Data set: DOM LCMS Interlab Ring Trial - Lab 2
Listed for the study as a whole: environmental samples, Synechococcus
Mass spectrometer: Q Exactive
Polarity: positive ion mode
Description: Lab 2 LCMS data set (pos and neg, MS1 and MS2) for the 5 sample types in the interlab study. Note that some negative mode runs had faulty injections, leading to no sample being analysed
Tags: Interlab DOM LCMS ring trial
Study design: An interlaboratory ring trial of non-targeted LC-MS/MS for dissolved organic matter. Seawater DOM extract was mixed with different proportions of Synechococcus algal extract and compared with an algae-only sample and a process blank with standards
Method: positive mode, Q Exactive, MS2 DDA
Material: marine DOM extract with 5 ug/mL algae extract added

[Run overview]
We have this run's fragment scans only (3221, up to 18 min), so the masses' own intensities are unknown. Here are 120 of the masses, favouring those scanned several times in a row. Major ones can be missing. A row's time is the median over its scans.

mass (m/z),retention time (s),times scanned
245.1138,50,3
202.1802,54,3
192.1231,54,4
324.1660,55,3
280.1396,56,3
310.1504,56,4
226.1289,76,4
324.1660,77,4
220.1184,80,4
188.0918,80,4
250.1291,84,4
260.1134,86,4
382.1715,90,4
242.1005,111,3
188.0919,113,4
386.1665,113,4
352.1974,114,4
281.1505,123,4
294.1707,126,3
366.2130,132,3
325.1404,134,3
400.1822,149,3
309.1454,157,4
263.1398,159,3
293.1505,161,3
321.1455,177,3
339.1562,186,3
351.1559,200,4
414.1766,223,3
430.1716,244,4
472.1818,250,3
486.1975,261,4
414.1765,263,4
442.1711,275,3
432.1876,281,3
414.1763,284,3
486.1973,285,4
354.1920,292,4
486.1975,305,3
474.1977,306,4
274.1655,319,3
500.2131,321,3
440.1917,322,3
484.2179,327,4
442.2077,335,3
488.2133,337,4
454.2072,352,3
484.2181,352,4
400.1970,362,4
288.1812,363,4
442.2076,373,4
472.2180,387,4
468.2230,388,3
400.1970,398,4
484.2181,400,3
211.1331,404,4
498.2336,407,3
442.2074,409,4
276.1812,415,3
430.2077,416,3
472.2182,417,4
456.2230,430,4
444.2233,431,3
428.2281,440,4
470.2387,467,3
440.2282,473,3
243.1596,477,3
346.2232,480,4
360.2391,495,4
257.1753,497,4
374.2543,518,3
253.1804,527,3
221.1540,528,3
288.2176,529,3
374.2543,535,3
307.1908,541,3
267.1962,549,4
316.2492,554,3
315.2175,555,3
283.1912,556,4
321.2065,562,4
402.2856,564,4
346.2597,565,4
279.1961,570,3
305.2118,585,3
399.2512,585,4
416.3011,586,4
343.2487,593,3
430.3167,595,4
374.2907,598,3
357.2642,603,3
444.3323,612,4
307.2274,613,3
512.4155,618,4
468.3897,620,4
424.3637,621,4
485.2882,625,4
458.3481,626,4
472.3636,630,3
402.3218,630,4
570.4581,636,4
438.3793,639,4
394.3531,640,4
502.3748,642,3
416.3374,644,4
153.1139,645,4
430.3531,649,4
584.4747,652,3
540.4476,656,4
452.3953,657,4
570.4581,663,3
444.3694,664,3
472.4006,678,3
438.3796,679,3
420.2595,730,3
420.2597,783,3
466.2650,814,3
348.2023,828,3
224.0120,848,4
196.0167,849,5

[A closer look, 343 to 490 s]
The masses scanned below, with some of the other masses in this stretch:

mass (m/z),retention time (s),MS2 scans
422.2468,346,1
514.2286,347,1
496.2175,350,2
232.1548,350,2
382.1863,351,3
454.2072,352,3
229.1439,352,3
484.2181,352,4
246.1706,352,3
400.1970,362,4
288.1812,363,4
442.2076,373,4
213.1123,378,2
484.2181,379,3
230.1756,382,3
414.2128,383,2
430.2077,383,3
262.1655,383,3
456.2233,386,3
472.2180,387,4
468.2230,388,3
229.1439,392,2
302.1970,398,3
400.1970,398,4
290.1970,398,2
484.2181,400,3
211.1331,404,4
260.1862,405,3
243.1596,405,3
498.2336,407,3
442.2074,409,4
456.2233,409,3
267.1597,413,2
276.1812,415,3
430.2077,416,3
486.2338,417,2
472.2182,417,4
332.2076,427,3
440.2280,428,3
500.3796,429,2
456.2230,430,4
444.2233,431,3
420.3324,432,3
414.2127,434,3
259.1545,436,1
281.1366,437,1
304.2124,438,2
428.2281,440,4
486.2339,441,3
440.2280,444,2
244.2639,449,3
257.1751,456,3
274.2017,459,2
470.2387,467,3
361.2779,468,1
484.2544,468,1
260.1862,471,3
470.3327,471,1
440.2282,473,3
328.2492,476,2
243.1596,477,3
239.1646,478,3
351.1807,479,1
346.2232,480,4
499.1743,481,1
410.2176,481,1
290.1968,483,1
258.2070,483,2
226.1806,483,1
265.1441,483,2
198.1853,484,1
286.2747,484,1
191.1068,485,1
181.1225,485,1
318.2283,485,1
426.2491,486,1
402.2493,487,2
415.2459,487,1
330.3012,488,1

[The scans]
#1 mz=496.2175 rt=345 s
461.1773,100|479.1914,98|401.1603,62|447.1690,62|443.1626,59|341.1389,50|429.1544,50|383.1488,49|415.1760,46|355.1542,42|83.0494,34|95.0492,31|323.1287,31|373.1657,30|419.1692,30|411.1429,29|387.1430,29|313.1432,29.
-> Composition C24H34NO10+; not identified further. Confidence 1.00.
Annotated peaks:
83.0494 = C5H7O+
95.0492 = C6H7O+
313.1432 = C19H21O4+ loss of C5H13NO6
355.1542 = C21H23O5+
373.1657 = C21H25O6+ loss of C3H9NO4
383.1488 = C22H23O6+
387.1430 = C21H23O7+
401.1603 = C22H25O7+
411.1429 = C23H23O7+
415.1760 = C23H27O7+
419.1692 = C22H27O8+ loss of C2H7NO2
429.1544 = C23H25O8+
479.1914 = C24H31O10+ loss of NH3

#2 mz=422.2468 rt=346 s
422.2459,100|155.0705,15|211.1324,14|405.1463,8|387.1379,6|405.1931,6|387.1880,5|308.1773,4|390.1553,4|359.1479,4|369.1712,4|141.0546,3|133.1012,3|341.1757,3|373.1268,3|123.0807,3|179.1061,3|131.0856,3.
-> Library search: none. Formula: undetermined. Low-mass fragments fit 155.0705 C8H11O3+, 141.0546 C7H9O3+, 133.1012 C10H13+, 131.0856 C10H11+.

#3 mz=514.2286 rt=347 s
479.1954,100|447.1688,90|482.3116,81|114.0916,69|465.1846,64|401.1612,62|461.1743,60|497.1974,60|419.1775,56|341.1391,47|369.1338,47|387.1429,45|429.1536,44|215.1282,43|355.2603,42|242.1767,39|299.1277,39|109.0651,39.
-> Composition C24H36NO11+; not identified further.

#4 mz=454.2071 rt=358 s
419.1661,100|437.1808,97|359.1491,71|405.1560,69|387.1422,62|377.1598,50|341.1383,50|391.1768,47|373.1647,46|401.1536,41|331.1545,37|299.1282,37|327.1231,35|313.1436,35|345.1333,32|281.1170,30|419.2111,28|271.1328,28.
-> Ion C22H32NO9+, likely [M+NH4]+ of C22H28O9; structure open. Confidence 0.97.
Annotated peaks:
271.1328 = C17H19O3+ loss of C5H13NO6
313.1436 = C19H21O4+
327.1231 = C19H19O5+
331.1545 = C19H23O5+ loss of C3H9NO4
341.1383 = C20H21O5+
345.1333 = C19H21O6+
359.1491 = C20H23O6+
373.1647 = C21H25O6+
377.1598 = C20H25O7+ loss of C2H7NO2
391.1768 = C21H27O7+ loss of CH5NO2
405.1560 = C21H25O8+
437.1808 = C22H29O9+ loss of NH3

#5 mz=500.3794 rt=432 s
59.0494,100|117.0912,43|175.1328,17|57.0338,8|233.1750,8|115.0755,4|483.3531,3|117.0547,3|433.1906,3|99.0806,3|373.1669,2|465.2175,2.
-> [M+NH4]+ of C24H50O9, probably PPG (8), CC(O)COC(C)COC(C)COC(C)COC(C)COC(C)COC(C)COC(C)CO. Confidence 0.70. Likely class: Organooxygen compounds.
Candidates for C24H50O9 [M+NH4]+, with the chance of each:
PPG (8), CC(O)COC(C)COC(C)COC(C)COC(C)COC(C)COC(C)COC(C)CO (0.70)
CC(O)COC(C)COC(C)COC(C)COCC(C)OCC(C)OCC(C)OCC(C)O (0.06)
not listed (0.24)
Annotated peaks:
57.0338 = C3H5O+
59.0494 = C3H7O+
115.0755 = C6H11O2+
117.0912 = C6H13O2+
175.1328 = C9H19O3+
233.1750 = C12H25O4+

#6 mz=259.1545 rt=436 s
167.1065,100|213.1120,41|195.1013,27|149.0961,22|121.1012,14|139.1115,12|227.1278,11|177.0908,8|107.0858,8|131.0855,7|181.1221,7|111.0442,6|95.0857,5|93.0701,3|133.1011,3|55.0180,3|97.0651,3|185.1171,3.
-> [M+H]+ of C13H22O5; a weak lead is dimethyl 4-oxoundecanedioate, COC(=O)CCCCCCC(=O)CCC(=O)OC or something close to it. Confidence 0.51.
Candidates for C13H22O5 [M+H]+, with the chance of each:
dimethyl 4-oxoundecanedioate, COC(=O)CCCCCCC(=O)CCC(=O)OC (0.14)
not listed (0.86)
Annotated peaks:
95.0857 = C7H11+ loss of C6H12O5
107.0858 = C8H11+ loss of C5H12O5
111.0442 = C6H7O2+ loss of C7H16O3
121.1012 = C9H13+ loss of C4H10O5
131.0855 = C10H11+
139.1115 = C9H15O+ loss of C4H8O4
149.0961 = C10H13O+
167.1065 = C10H15O2+ loss of C3H8O3
177.0908 = C11H13O2+
181.1221 = C11H17O2+ loss of C2H6O3
195.1013 = C11H15O3+
213.1120 = C11H17O4+ loss of C2H6O
227.1278 = C12H19O4+ loss of CH4O

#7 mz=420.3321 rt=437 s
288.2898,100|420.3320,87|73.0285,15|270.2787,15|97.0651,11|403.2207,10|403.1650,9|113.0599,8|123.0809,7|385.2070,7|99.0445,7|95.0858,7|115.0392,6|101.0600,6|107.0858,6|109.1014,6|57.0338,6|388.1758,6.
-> Tentative composition C22H46NO6+. A better scan would help confirm this. Confidence 0.70.
Annotated peaks:
57.0338 = C3H5O+
73.0285 = C3H5O2+
95.0858 = C7H11+
97.0651 = C6H9O+
99.0445 = C5H7O2+
101.0600 = C5H9O2+
107.0858 = C8H11+
109.1014 = C8H13+
113.0599 = C6H9O2+
115.0392 = C5H7O3+
270.2787 = C17H36NO+ loss of C5H10O5
288.2898 = C17H38NO2+ loss of C5H8O4
420.3320 = C22H46NO6+ precursor

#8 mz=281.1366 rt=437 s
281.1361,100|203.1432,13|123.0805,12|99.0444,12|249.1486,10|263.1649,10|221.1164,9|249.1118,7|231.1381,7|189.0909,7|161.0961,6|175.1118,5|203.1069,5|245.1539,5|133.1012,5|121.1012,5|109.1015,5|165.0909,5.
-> Comes out with scan 6, and the two masses fit one molecule, C13H22O5, as [M+H]+ there and [M+Na]+ here. So this ion is probably C13H22NaO5+.
Annotated peaks:
99.0444 = C5H7O2+ loss of C8H15NaO3
109.1015 = C8H13+ loss of C5H9NaO5
121.1012 = C9H13+ loss of C4H9NaO5
133.1012 = C10H13+
161.0961 = C11H13O+
165.0909 = C10H13O2+
175.1118 = C12H15O+
189.0909 = C12H13O2+
203.1069 = C13H15O2+
281.1361 = C13H22NaO5+ precursor

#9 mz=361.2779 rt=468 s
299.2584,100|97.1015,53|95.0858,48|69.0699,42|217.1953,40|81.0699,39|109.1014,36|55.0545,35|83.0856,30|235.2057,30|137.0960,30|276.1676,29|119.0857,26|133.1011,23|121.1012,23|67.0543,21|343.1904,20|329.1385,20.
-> Tentative composition C20H41O3S+. Another ion of the same compound would help confirm this. Confidence 0.61.
Annotated peaks:
55.0545 = C4H7+
67.0543 = C5H7+
69.0699 = C5H9+
81.0699 = C6H9+
83.0856 = C6H11+
95.0858 = C7H11+
97.1015 = C7H13+
109.1014 = C8H13+
119.0857 = C9H11+
121.1012 = C9H13+
133.1011 = C10H13+
137.0960 = C9H13O+
299.2584 = C18H35O3+ loss of C2H6S

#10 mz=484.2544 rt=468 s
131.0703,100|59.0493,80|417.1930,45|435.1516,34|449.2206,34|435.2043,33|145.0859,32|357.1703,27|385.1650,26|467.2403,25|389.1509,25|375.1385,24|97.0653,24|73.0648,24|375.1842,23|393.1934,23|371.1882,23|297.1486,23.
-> Tentative composition C24H38NO9+. Confidence 0.50.
Annotated peaks:
59.0493 = C3H7O+
73.0648 = C4H9O+
97.0653 = C6H9O+
131.0703 = C6H11O3+
145.0859 = C7H13O3+
357.1703 = C21H25O5+
385.1650 = C22H25O6+
393.1934 = C24H27NO4+•
417.1930 = C23H29O7+

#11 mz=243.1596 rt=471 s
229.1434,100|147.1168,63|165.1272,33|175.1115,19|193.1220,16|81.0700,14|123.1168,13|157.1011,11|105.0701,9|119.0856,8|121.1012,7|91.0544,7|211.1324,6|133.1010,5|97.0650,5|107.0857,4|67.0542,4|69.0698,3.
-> A weak lead: FA 12:2;O2 methyl ester, C13H22O4, [M+H]+. Confidence 0.55.
Annotated peaks:
81.0700 = C6H9+ loss of C7H14O4
91.0544 = C7H7+
97.0650 = C6H9O+ loss of C7H14O3
105.0701 = C8H9+
107.0857 = C8H11+ loss of C5H12O4
119.0856 = C9H11+
121.1012 = C9H13+ loss of C4H10O4
123.1168 = C9H15+ loss of C4H8O4
133.1010 = C10H13+
147.1168 = C11H15+
157.1011 = C12H13+
165.1272 = C11H17O+ loss of C2H6O3
175.1115 = C12H15O+
193.1220 = C12H17O2+
211.1324 = C12H19O3+ loss of CH4O
229.1434 = C12H21O4+ loss of CH2

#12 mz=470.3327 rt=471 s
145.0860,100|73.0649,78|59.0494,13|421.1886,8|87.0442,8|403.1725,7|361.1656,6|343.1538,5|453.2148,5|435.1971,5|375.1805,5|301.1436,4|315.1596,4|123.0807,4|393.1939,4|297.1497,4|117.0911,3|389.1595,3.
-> Ion C22H48NO9+, likely [M+NH4]+ of C22H44O9; structure open. Confidence 0.85.
Annotated peaks:
59.0494 = C3H7O+
73.0649 = C4H9O+
87.0442 = C4H7O2+
145.0860 = C7H13O3+

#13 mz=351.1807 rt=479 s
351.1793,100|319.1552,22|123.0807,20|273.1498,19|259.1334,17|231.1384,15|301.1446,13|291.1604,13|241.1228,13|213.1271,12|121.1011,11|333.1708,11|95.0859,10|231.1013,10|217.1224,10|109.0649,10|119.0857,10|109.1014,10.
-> Composition C19H27O6+; not identified further. A better scan would help confirm this. Confidence 0.91.
Annotated peaks:
95.0859 = C7H11+
109.0649 = C7H9O+
109.1014 = C8H13+
119.0857 = C9H11+
121.1011 = C9H13+
213.1271 = C15H17O+ loss of C4H10O5
217.1224 = C14H17O2+ loss of C5H10O4
231.1013 = C14H15O3+ loss of C5H12O3
231.1384 = C15H19O2+ loss of C4H8O4
241.1228 = C16H17O2+
259.1334 = C16H19O3+ loss of C3H8O3
273.1498 = C17H21O3+ loss of C2H6O3
291.1604 = C17H23O4+ loss of C2H4O2
301.1446 = C18H21O4+
319.1552 = C18H23O5+ loss of CH4O
333.1708 = C19H25O5+ loss of H2O
351.1793 = C19H27O6+ precursor

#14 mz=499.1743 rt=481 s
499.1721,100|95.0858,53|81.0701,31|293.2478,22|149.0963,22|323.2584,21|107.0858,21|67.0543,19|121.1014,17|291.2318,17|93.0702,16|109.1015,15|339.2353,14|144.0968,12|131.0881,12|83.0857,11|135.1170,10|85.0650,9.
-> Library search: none. Formula: undetermined. Low-mass fragments fit 149.0963 C10H13O+, 135.1170 C10H15+, 121.1014 C9H13+, 109.1015 C8H13+, 107.0858 C8H11+, 95.0858 C7H11+, 93.0702 C7H9+, 85.0650 C5H9O+, 83.0857 C6H11+, 81.0701 C6H9+, 67.0543 C5H7+.

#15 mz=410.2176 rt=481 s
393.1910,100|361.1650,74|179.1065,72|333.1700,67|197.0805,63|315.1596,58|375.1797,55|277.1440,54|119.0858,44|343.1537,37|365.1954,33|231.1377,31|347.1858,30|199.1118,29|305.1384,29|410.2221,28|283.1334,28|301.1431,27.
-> Ion C21H32NO7+, likely [M+NH4]+ of C21H28O7; structure open. Confidence 0.97.
Annotated peaks:
119.0858 = C9H11+
179.1065 = C11H15O2+
197.0805 = C10H13O4+
199.1118 = C14H15O+
231.1377 = C15H19O2+ loss of C6H13NO5
277.1440 = C16H21O4+ loss of C5H11NO3
283.1334 = C18H19O3+
301.1431 = C18H21O4+
305.1384 = C17H21O5+ loss of C4H11NO2
315.1596 = C19H23O4+
333.1700 = C19H25O5+ loss of C2H7NO2
343.1537 = C20H23O5+
347.1858 = C20H27O5+ loss of CH5NO2
361.1650 = C20H25O6+
365.1954 = C20H29O6+ loss of CH3NO
375.1797 = C21H27O6+ loss of H2O + NH3
393.1910 = C21H29O7+ loss of NH3
410.2221 = C21H32NO7+ precursor

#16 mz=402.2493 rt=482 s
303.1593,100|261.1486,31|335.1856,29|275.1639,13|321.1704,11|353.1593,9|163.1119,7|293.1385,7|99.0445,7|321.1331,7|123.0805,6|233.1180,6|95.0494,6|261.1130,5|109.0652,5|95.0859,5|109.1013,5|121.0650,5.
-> Ion C20H36NO7+, likely [M+NH4]+ of C20H32O7; structure open. Confidence 0.97.
Annotated peaks:
95.0494 = C6H7O+
95.0859 = C7H11+
99.0445 = C5H7O2+
109.0652 = C7H9O+
109.1013 = C8H13+
121.0650 = C8H9O+
163.1119 = C11H15O+
275.1639 = C17H23O3+
303.1593 = C18H23O4+
321.1704 = C18H25O5+
335.1856 = C19H27O5+

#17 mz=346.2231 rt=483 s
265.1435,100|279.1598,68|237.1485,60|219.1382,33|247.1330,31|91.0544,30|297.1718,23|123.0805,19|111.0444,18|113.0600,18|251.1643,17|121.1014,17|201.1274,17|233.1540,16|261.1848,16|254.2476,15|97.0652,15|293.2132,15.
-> Ion C17H32NO6+, likely [M+NH4]+ of C17H28O6; structure open. Confidence 0.97.
Annotated peaks:
91.0544 = C7H7+
97.0652 = C6H9O+
111.0444 = C6H7O2+
113.0600 = C6H9O2+
121.1014 = C9H13+
201.1274 = C14H17O+
219.1382 = C14H19O2+
233.1540 = C15H21O2+
237.1485 = C14H21O3+
247.1330 = C15H19O3+
251.1643 = C15H23O3+
265.1435 = C15H21O4+
279.1598 = C16H23O4+

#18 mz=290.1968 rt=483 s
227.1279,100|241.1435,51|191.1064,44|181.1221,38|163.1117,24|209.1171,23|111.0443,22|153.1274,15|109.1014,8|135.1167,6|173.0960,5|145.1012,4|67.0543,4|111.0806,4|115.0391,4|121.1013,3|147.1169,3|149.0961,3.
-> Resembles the [M+NH4]+ spectrum of 4-Oxododecanedioic acid (O=C(O)CCCCCCCC(=O)CCC(=O)O, m/z 262.1649); the precursor differs by +C2H4. Ion C14H28NO5+, neutral C14H24O5. The scaffold is a hypothesis.
Annotated peaks:
109.1014 = C8H13+ loss of C6H15NO5
111.0443 = C6H7O2+
111.0806 = C7H11O+ loss of C7H17NO4
121.1013 = C9H13+
135.1167 = C10H15+
145.1012 = C11H13+
147.1169 = C11H15+
149.0961 = C10H13O+
153.1274 = C10H17O+ loss of C4H11NO4
163.1117 = C11H15O+
173.0960 = C12H13O+
181.1221 = C11H17O2+
191.1064 = C12H15O2+
209.1171 = C12H17O3+
227.1279 = C12H19O4+

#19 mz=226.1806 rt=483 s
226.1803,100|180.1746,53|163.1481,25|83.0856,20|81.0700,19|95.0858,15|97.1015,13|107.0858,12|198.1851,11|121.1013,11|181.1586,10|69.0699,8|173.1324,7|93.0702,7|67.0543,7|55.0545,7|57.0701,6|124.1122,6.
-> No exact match. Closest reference: FA 13:1;O2 ([M+H-H2O]+ 227.1642), shifted by -0.9840 (+HN -O). That gives C13H24NO2+. Probably O replaced by NH (such as acid to amide); the site is not known. The scaffold is a hypothesis.
Annotated peaks:
55.0545 = C4H7+ loss of C9H17NO2
57.0701 = C4H9+ loss of C9H15NO2
67.0543 = C5H7+ loss of C8H17NO2
69.0699 = C5H9+ loss of C8H15NO2
81.0700 = C6H9+ loss of C7H15NO2
83.0856 = C6H11+ loss of C7H13NO2
93.0702 = C7H9+ loss of C6H15NO2
95.0858 = C7H11+ loss of C6H13NO2
97.1015 = C7H13+ loss of C6H11NO2
107.0858 = C8H11+ loss of C5H13NO2
121.1013 = C9H13+ loss of C4H11NO2
124.1122 = C8H14N+ loss of C5H10O2
163.1481 = C12H19+ loss of CH5NO2
180.1746 = C12H22N+ loss of CH2O2
181.1586 = C12H21O+ loss of CH3NO
226.1803 = C13H24NO2+ precursor

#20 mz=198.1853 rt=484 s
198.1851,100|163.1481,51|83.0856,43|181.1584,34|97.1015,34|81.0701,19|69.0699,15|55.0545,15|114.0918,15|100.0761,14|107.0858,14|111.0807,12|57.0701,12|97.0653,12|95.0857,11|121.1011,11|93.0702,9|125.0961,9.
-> Composition C12H24NO+; not identified further. Confidence 1.00.
Annotated peaks:
55.0545 = C4H7+ loss of C8H17NO
57.0701 = C4H9+ loss of C8H15NO
69.0699 = C5H9+ loss of C7H15NO
81.0701 = C6H9+ loss of C6H15NO
83.0856 = C6H11+ loss of C6H13NO
93.0702 = C7H9+
95.0857 = C7H11+ loss of C5H13NO
97.0653 = C6H9O+ loss of C6H15N
97.1015 = C7H13+ loss of C5H11NO
100.0761 = C5H10NO+ loss of C7H14
107.0858 = C8H11+
111.0807 = C7H11O+ loss of C5H13N
114.0918 = C6H12NO+ loss of C6H12
121.1011 = C9H13+
125.0961 = C8H13O+ loss of C4H11N
163.1481 = C12H19+ loss of H2O + NH3
181.1584 = C12H21O+ loss of NH3
198.1851 = C12H24NO+ precursor

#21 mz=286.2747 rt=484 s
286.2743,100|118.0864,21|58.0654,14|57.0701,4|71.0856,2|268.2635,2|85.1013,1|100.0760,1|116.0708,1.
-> Composition C17H36NO2+; not identified further. Confidence 1.00.
Candidates for C17H36NO2 [M]+, with the chance of each:
2-carboxyethyl-dodecyl-dimethylazanium, CCCCCCCCCCCC[N+](C)(C)CCC(=O)O (0.43)
not listed (0.57)
Annotated peaks:
57.0701 = C4H9+
58.0654 = C3H8N+
71.0856 = C5H11+
85.1013 = C6H13+
100.0760 = C5H10NO+ loss of C12H26O
118.0864 = C5H12NO2+ loss of C12H24
268.2635 = C17H34NO+ loss of H2O
286.2743 = C17H36NO2+ precursor

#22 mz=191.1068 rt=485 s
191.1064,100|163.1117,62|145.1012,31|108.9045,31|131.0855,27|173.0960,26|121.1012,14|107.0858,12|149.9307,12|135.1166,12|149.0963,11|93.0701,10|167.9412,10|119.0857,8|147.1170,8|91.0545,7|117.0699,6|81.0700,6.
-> Composition C12H15O2+; not identified further. Confidence 1.00.
Annotated peaks:
81.0700 = C6H9+ loss of C6H6O2
91.0545 = C7H7+ loss of C5H8O2
93.0701 = C7H9+ loss of C5H6O2
107.0858 = C8H11+ loss of C4H4O2
117.0699 = C9H9+ loss of C3H6O2
119.0857 = C9H11+ loss of C3H4O2
121.1012 = C9H13+ loss of C3H2O2
131.0855 = C10H11+ loss of C2H4O2
135.1166 = C10H15+ loss of C2O2
145.1012 = C11H13+ loss of CH2O2
147.1170 = C11H15+ loss of CO2
149.0963 = C10H13O+ loss of C2H2O
163.1117 = C11H15O+ loss of CO
173.0960 = C12H13O+ loss of H2O
191.1064 = C12H15O2+ precursor

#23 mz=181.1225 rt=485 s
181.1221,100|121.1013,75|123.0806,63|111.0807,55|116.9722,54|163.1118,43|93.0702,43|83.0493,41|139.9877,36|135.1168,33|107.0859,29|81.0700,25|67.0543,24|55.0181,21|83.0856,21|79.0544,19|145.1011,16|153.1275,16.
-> Composition C11H17O2+; not identified further. Confidence 1.00.
Annotated peaks:
55.0181 = C3H3O+ loss of C8H14O
67.0543 = C5H7+ loss of C6H10O2
79.0544 = C6H7+ loss of C5H10O2
81.0700 = C6H9+ loss of C5H8O2
83.0493 = C5H7O+ loss of C6H10O
83.0856 = C6H11+ loss of C5H6O2
93.0702 = C7H9+ loss of C4H8O2
107.0859 = C8H11+ loss of C3H6O2
111.0807 = C7H11O+ loss of C4H6O
121.1013 = C9H13+ loss of C2H4O2
135.1168 = C10H15+ loss of CH2O2
145.1011 = C11H13+ loss of 2 H2O
153.1275 = C10H17O+ loss of CO
163.1118 = C11H15O+ loss of H2O
181.1221 = C11H17O2+ precursor

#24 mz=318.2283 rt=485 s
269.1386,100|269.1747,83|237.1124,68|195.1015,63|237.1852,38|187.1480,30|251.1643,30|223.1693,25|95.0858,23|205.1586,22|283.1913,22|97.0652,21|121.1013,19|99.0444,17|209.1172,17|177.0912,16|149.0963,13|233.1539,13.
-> Ion C16H32NO5+, likely [M+NH4]+ of C16H28O5; structure open. Confidence 0.96.
Annotated peaks:
95.0858 = C7H11+
97.0652 = C6H9O+
99.0444 = C5H7O2+
121.1013 = C9H13+
149.0963 = C10H13O+
187.1480 = C14H19+
205.1586 = C14H21O+
223.1693 = C14H23O2+
233.1539 = C15H21O2+
237.1852 = C15H25O2+
251.1643 = C15H23O3+
269.1747 = C15H25O4+
283.1913 = C16H27O4+ loss of H2O + NH3

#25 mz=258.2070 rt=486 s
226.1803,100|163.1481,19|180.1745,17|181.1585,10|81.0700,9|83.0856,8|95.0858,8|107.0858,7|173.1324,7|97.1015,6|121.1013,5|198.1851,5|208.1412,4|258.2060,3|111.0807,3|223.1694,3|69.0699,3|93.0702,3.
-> Composition C14H28NO3+; not identified further. Confidence 1.00. Likely class: Fatty Acyls.
Annotated peaks:
81.0700 = C6H9+ loss of C8H19NO3
83.0856 = C6H11+ loss of C8H17NO3
95.0858 = C7H11+ loss of C7H17NO3
97.1015 = C7H13+ loss of C7H15NO3
107.0858 = C8H11+
121.1013 = C9H13+
163.1481 = C12H19+
173.1324 = C13H17+
180.1745 = C12H22N+ loss of C2H6O3
181.1585 = C12H21O+ loss of C2H7NO2
198.1851 = C12H24NO+ loss of C2H4O2
226.1803 = C13H24NO2+ loss of CH4O
258.2060 = C14H28NO3+ precursor

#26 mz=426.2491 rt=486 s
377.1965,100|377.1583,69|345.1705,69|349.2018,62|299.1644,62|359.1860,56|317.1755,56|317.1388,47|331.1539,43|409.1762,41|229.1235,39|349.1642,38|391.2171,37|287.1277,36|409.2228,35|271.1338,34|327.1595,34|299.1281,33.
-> Ion C22H36NO7+, likely [M+NH4]+ of C22H32O7; structure open. Confidence 0.95.
Annotated peaks:
229.1235 = C15H17O2+
299.1644 = C19H23O3+
317.1755 = C19H25O4+
327.1595 = C20H23O4+
331.1539 = C19H23O5+
345.1705 = C20H25O5+
349.1642 = C19H25O6+
349.2018 = C20H29O5+ loss of C2H7NO2
359.1860 = C21H27O5+
377.1965 = C21H29O6+
409.2228 = C22H33O7+ loss of NH3

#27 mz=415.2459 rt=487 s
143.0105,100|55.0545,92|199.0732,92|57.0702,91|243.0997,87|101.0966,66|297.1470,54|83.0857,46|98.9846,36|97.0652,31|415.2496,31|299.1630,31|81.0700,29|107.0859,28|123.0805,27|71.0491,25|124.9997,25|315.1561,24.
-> Ion C18H40O8P+, likely [M+H]+ of C18H39O8P; structure open. Confidence 0.98. Likely class: Organic phosphoric acids and derivatives.
Candidates for C18H39O8P [M+H]+, with the chance of each:
bis(2-butoxyethyl) 2-(3-hydroxybutoxy)ethyl phosphate, CCCCOCCOP(=O)(OCCOCCCC)OCCOCCC(C)O (0.07)
bis(2-butoxyethyl) 2-(4-hydroxybutoxy)ethyl phosphate, CCCCOCCOP(=O)(OCCOCCCC)OCCOCCCCO (0.04)
not listed (0.89)
Annotated peaks:
55.0545 = C4H7+
57.0702 = C4H9+
71.0491 = C4H7O+
81.0700 = C6H9+
83.0857 = C6H11+
97.0652 = C6H9O+
98.9846 = H4O4P+
101.0966 = C6H13O+
107.0859 = C8H11+
124.9997 = C2H6O4P+
143.0105 = C2H8O5P+
199.0732 = C6H16O5P+
243.0997 = C8H20O6P+ loss of C10H20O2
297.1470 = C12H26O6P+ loss of C6H14O2
299.1630 = C12H28O6P+ loss of C6H12O2
315.1561 = C12H28O7P+ loss of C6H12O
415.2496 = C18H40O8P+ precursor

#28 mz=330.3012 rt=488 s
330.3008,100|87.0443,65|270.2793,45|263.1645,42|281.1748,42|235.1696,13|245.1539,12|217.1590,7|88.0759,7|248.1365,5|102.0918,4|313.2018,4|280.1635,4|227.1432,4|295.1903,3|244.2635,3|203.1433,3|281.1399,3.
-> Tentative composition C19H40NO3+.

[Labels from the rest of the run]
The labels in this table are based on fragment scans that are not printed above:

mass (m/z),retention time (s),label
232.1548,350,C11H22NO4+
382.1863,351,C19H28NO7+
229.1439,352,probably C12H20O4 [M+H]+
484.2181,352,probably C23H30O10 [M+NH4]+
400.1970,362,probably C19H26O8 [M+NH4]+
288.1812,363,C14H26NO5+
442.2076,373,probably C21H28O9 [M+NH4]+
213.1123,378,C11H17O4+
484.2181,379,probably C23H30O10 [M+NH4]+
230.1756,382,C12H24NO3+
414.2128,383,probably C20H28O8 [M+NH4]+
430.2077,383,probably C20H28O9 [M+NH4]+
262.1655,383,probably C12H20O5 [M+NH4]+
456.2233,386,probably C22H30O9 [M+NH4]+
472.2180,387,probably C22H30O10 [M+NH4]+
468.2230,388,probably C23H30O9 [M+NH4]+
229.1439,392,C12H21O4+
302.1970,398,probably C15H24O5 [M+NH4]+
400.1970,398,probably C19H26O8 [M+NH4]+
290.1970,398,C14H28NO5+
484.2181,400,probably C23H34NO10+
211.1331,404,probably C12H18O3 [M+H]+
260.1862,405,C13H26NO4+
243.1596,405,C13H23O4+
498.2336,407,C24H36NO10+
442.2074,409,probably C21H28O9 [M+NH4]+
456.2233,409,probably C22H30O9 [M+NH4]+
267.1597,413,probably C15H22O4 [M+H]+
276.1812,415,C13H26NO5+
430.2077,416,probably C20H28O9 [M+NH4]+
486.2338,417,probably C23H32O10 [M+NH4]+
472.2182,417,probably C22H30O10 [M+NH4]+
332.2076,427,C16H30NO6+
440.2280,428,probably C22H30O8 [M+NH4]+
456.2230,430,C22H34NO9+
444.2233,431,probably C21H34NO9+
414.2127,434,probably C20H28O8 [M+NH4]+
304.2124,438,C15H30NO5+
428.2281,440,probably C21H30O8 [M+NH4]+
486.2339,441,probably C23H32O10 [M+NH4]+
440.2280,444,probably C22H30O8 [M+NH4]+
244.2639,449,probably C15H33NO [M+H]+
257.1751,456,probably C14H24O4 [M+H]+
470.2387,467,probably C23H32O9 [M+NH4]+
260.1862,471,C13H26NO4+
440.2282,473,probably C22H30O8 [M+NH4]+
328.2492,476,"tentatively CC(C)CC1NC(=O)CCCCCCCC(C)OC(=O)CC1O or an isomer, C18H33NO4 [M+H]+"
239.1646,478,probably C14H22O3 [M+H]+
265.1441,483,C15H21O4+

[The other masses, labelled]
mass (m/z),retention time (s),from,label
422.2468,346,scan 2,unknown
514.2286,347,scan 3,probably C24H36NO11+
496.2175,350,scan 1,C24H34NO10+
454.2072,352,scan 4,probably C22H28O9 [M+NH4]+
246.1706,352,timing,probably [M+NH4]+ of the molecule that gives 229.1439 (C12H20O4)
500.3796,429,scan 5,"likely PPG (8), C24H50O9 [M+NH4]+, usually a lab contaminant"
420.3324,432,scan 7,tentatively C22H46NO6+
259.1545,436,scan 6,"tentatively dimethyl 4-oxoundecanedioate or an isomer, C13H22O5 [M+H]+"
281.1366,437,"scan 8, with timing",probably [M+Na]+ of the molecule that gives 259.1545 (tentatively dimethyl 4-oxoundecanedioate or an isomer)
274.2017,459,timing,probably [M+NH4]+ of the molecule that gives 257.1751 (C14H24O4)
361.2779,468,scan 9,tentatively C20H41O3S+
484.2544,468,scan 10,tentatively C24H38NO9+
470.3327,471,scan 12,probably C22H44O9 [M+NH4]+
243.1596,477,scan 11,"tentatively FA 12:2;O2 methyl ester, C13H22O4 [M+H]+"
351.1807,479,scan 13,probably C19H27O6+
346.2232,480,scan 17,probably C17H28O6 [M+NH4]+
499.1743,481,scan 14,unknown
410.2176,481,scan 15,probably C21H28O7 [M+NH4]+
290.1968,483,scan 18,probably C14H24O5 [M+NH4]+
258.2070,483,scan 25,C14H28NO3+
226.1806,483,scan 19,C13H24NO2+
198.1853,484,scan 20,C12H24NO+
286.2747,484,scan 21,C17H36NO2+
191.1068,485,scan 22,C12H15O2+
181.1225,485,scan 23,C11H17O2+
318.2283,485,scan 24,probably C16H28O5 [M+NH4]+
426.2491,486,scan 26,probably C22H32O7 [M+NH4]+
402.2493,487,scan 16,probably C20H32O7 [M+NH4]+
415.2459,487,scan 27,probably C18H39O8P [M+H]+
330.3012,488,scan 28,tentatively C19H40NO3+

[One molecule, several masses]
- At 352 s, 2 masses probably come from one molecule, C12H20O4: 229.1439 [M+H]+ and 246.1706 [M+NH4]+.
- At 436 s, 2 masses probably come from one molecule, tentatively dimethyl 4-oxoundecanedioate or an isomer (C13H22O5): 259.1545 [M+H]+ and 281.1366 [M+Na]+.
- At 456 s, 2 masses probably come from one molecule, C14H24O4: 257.1751 [M+H]+ and 274.2017 [M+NH4]+.